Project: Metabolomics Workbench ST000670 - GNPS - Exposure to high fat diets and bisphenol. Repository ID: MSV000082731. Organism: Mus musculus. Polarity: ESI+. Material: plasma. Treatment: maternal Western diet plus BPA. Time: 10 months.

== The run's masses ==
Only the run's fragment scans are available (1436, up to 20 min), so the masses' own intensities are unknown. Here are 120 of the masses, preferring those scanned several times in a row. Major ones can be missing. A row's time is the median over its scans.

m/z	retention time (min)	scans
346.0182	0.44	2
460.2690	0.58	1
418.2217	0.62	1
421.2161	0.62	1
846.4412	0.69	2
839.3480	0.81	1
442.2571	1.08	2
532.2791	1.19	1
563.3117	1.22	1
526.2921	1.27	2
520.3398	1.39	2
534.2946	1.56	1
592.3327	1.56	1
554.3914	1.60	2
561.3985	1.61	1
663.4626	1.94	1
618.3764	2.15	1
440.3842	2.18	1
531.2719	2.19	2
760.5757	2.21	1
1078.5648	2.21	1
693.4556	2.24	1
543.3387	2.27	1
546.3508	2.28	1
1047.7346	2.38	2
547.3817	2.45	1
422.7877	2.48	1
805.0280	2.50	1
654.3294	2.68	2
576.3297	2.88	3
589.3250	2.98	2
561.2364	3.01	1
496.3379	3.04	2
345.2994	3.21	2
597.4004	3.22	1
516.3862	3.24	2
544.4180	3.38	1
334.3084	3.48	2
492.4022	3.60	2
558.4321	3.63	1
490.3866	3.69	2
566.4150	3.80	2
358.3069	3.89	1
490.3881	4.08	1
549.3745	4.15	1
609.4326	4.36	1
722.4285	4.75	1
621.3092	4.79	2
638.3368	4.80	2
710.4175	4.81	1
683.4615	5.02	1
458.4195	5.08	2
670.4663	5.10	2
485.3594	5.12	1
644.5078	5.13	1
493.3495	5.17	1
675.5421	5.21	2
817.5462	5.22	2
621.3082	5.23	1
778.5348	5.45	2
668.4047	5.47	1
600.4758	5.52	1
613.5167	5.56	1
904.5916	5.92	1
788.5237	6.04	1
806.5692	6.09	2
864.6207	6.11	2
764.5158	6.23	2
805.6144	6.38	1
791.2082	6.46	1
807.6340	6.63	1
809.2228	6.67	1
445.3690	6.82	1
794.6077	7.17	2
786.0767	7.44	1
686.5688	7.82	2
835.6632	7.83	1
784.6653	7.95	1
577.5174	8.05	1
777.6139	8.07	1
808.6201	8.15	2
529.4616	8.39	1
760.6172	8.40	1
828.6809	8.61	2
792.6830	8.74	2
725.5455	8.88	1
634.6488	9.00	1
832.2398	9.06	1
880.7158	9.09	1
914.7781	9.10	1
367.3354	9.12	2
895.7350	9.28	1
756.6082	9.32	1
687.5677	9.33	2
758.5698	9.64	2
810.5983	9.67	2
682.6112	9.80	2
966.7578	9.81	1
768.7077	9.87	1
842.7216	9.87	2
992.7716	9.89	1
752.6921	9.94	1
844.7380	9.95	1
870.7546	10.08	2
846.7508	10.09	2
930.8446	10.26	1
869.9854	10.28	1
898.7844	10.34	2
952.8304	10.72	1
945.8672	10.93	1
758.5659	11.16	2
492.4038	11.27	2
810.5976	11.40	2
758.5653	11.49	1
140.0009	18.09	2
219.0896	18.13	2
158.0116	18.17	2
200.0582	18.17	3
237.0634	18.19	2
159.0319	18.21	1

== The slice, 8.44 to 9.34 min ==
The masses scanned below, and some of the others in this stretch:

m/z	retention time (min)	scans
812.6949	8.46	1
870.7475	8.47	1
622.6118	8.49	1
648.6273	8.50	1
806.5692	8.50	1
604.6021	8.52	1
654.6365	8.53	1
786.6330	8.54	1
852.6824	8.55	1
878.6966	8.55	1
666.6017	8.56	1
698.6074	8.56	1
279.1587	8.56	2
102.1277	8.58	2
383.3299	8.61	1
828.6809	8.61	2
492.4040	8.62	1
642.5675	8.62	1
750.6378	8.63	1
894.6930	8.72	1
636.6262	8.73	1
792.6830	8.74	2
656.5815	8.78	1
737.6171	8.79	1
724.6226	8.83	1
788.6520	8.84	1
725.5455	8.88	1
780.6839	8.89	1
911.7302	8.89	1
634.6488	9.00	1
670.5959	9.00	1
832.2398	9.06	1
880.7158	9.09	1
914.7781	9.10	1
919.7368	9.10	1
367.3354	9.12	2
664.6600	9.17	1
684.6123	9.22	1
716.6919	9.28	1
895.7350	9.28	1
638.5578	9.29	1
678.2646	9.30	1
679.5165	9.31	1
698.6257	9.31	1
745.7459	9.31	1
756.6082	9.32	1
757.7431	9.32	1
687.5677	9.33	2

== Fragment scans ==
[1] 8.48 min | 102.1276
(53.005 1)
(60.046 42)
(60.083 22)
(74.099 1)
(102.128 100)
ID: Best ion formula, uncertain: C6H16N+.

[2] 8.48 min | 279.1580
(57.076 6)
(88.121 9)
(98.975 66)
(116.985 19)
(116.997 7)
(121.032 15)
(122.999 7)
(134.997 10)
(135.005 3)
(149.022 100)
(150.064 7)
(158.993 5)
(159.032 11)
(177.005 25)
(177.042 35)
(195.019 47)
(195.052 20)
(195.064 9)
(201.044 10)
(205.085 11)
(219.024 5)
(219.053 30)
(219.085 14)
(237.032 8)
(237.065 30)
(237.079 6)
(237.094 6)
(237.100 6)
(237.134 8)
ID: Ion C16H23O4+, likely [M+H]+ of C16H22O4; structure open. Some main peaks are unassigned, so the spectrum may be mixed.

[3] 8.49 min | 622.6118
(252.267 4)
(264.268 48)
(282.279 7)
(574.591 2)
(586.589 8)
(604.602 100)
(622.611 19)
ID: The fragments point to ceramide: Cer 18:1;O2/22:0, C40H79NO3, [M+H]+.
Assigned peaks:
622.611 precursor
604.602 C40H78NO2+
586.589 C40H76NO+
282.279 C18H36NO+
264.268 C18H34N+

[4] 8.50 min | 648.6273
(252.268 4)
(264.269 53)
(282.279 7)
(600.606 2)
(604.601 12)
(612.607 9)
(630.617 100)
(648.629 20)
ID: Lipid: Cer 18:1;O2/24:1 (C42H81NO3, [M+H]+).
Assigned peaks:
648.629 precursor
630.617 C42H80NO2+
612.607 C42H78NO+
604.601 C40H78NO2+
282.279 C18H36NO+
264.269 C18H34N+

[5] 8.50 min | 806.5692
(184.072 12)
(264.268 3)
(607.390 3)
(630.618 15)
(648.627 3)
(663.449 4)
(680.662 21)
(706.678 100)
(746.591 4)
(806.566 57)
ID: Best ion formula, uncertain: C46H81NO8P+. A better scan would help confirm this. Some main peaks are unassigned, so the spectrum may be mixed.

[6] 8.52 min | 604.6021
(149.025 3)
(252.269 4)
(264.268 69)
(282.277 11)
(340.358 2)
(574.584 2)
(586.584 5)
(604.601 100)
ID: Comes out with scan 3, and together they fit one molecule, C40H79NO3, as [M+H]+ there and [M+H-H2O]+ here. That would make the ion C40H78NO2+.
Assigned peaks:
604.601 precursor
282.277 C18H36NO+
264.268 C18H34N+
252.269 C17H34N+

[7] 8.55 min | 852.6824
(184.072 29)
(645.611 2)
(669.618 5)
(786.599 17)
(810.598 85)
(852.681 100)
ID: Best ion formula, uncertain: C50H95NO7P+. A better scan would help confirm this.

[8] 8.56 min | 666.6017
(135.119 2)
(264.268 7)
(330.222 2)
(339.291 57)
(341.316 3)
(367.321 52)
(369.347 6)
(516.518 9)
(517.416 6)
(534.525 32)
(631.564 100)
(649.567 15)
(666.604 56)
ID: Ion formula C41H80NO5+; adduct and structure open. Estimated probability 1.00. Likely class: Glycerolipids.
Assigned peaks:
666.604 precursor
631.564 C41H75O4+
534.525 C35H68NO2+
367.321 C23H43O3+
339.291 C24H37N+•
264.268 C18H34N+

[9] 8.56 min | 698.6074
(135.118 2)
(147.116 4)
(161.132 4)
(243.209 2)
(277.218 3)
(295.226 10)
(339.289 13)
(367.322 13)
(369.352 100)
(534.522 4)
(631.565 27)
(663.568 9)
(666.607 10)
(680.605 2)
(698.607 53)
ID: Ion C45H80NO4+, likely [M+NH4]+ of C45H76O4; structure open. Estimated probability 0.95.
Assigned peaks:
698.607 precursor
663.568 C45H75O3+
631.565 C41H75O4+
369.352 C27H45+
367.322 C26H41N+•
339.289 C21H39O3+
295.226 C18H31O3+

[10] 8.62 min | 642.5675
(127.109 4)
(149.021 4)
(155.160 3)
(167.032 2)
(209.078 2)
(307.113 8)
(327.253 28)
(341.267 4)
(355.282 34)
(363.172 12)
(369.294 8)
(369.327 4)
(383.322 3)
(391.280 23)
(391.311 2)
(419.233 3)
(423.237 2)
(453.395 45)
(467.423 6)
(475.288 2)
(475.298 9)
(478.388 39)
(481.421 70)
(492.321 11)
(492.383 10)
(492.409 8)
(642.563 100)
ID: Level 3: TG 35:0 | C38H72O6 | [M+NH4]+. Sum composition; the individual chains are not resolved.
Assigned peaks:
642.563 precursor
453.395 C28H53O4+
355.282 C21H39O4+
341.267 C20H37O4+
327.253 C19H35O4+

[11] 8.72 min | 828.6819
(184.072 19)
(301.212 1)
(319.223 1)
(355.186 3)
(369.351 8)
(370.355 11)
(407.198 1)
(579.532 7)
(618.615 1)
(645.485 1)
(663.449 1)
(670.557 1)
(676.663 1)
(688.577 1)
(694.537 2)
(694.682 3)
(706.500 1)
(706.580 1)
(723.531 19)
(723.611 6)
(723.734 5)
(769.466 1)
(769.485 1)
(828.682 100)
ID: Lipid: PC O-40:2 (C48H94NO7P, [M+H]+). Sum composition; the individual chains are not resolved.
Assigned peaks:
828.682 precursor
645.485 C36H70O7P+
618.615 C41H80NO2+
579.532 C37H71O4+
369.351 C27H45+
355.186 C15H32O7P+
184.072 C5H15NO4P+

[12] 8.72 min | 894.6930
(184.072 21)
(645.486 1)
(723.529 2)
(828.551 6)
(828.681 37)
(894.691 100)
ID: PC 44:4, C52H96NO8P, [M+H]+; phosphatidylcholine by its class-specific fragments.
Assigned peaks:
894.691 precursor
828.681 C48H95NO7P+
723.529 C42H76O7P+
184.072 C5H15NO4P+

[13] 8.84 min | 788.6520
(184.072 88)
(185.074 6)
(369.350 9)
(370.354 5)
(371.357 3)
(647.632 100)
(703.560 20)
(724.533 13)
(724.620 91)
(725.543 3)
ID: Ion formula C45H91NO7P+; adduct and structure open. Estimated probability 0.99.
Assigned peaks:
724.620 C40H87NO7P+
703.560 C40H80O7P+
647.632 C43H83O3+
369.350 C27H45+
184.072 C5H15NO4P+

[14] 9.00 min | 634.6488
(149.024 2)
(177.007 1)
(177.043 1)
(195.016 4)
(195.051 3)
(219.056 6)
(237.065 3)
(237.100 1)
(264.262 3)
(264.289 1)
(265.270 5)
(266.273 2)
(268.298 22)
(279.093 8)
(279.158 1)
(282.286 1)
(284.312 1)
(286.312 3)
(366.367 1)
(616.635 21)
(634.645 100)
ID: Ion formula C42H84NO2+; adduct and structure open. Estimated probability 0.98.
Assigned peaks:
634.645 precursor
616.635 C42H82NO+
268.298 C18H38N+

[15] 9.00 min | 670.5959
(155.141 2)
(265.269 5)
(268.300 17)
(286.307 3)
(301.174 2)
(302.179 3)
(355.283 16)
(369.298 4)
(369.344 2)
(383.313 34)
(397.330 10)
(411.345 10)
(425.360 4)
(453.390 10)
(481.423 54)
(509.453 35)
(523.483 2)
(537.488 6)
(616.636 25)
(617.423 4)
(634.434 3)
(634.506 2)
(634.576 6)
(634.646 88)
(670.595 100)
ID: [M+NH4]+ of TG 37:0, C40H76O6 (rule-based lipid annotation).
Assigned peaks:
670.595 precursor
634.576 C40H76NO4+
537.488 C34H65O4+
509.453 C32H61O4+
481.423 C30H57O4+
425.360 C26H49O4+
411.345 C25H47O4+
397.330 C24H45O4+
383.313 C23H43O4+
369.298 C22H41O4+
355.283 C21H39O4+
268.300 C18H38N+

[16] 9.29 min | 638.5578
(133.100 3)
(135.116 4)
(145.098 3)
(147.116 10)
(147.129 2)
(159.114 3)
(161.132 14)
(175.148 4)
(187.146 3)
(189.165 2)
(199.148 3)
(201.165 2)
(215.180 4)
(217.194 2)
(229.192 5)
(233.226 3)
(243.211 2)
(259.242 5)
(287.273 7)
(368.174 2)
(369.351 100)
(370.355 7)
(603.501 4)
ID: Fragments with one fitting formula: 161.132 C12H17+, 147.116 C11H15+. No formula scored well. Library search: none.

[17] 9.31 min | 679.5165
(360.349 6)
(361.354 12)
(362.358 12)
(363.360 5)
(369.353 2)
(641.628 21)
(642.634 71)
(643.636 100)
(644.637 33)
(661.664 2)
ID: Likely inorganic or metal-containing ion. Estimated probability 0.65.

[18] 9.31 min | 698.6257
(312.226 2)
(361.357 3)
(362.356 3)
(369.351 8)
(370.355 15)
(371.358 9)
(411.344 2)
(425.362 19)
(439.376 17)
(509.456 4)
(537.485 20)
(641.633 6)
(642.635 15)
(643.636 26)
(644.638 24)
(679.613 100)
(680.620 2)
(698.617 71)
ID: Level 3: TG 39:0 | C42H80O6 | [M+NH4]+.
Assigned peaks:
642.635 C40H84NO4+
537.485 C34H65O4+
509.456 C32H61O4+
439.376 C27H51O4+
425.362 C26H49O4+
369.351 C27H45+

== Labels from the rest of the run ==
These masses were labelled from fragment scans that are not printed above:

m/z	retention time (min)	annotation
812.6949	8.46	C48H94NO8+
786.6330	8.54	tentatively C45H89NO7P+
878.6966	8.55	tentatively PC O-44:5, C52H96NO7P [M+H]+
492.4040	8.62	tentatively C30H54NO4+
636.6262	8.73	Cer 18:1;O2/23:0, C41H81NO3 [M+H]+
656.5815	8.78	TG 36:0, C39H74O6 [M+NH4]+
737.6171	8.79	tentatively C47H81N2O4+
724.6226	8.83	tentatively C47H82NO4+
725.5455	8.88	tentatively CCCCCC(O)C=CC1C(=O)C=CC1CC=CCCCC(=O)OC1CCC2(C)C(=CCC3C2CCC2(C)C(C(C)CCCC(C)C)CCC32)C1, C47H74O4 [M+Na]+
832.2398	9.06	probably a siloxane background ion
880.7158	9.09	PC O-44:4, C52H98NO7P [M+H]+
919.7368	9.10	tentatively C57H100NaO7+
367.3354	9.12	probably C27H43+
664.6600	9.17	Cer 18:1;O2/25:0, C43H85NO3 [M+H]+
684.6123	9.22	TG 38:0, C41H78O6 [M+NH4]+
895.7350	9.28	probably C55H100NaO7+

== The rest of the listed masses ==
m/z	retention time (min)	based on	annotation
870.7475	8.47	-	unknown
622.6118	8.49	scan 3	Cer 18:1;O2/22:0, C40H79NO3 [M+H]+
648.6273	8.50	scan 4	Cer 18:1;O2/24:1, C42H81NO3 [M+H]+
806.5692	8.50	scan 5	tentatively C46H81NO8P+ (the spectrum may be mixed)
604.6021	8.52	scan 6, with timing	probably [M+H-H2O]+ of the molecule that gives 622.6118 (Cer 18:1;O2/22:0)
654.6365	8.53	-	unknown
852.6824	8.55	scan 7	tentatively C50H95NO7P+
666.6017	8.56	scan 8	C41H80NO5+
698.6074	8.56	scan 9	probably C45H76O4 [M+NH4]+
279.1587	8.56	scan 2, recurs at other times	probably C16H22O4 [M+H]+ (the spectrum may be mixed) (perhaps background, or a peak's tail)
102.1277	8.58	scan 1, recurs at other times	tentatively C6H16N+ (perhaps background, or a peak's tail)
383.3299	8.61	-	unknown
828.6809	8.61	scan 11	PC O-40:2, C48H94NO7P [M+H]+
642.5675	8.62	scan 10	TG 35:0, C38H72O6 [M+NH4]+
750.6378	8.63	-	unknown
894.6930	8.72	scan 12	PC 44:4, C52H96NO8P [M+H]+
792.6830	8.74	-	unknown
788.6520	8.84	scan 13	C45H91NO7P+
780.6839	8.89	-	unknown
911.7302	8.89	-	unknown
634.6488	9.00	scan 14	C42H84NO2+
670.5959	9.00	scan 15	TG 37:0, C40H76O6 [M+NH4]+
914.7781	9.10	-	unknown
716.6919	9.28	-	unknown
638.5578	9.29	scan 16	unknown
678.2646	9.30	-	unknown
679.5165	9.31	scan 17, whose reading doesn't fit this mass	unknown
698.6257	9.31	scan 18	TG 39:0, C42H80O6 [M+NH4]+
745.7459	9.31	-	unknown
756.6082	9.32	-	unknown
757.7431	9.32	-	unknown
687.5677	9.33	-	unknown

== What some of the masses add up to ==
- At 8.49 min, 2 masses probably come from one molecule, Cer 18:1;O2/22:0 (C40H79NO3): 622.6118 [M+H]+ and 604.6021 [M+H-H2O]+.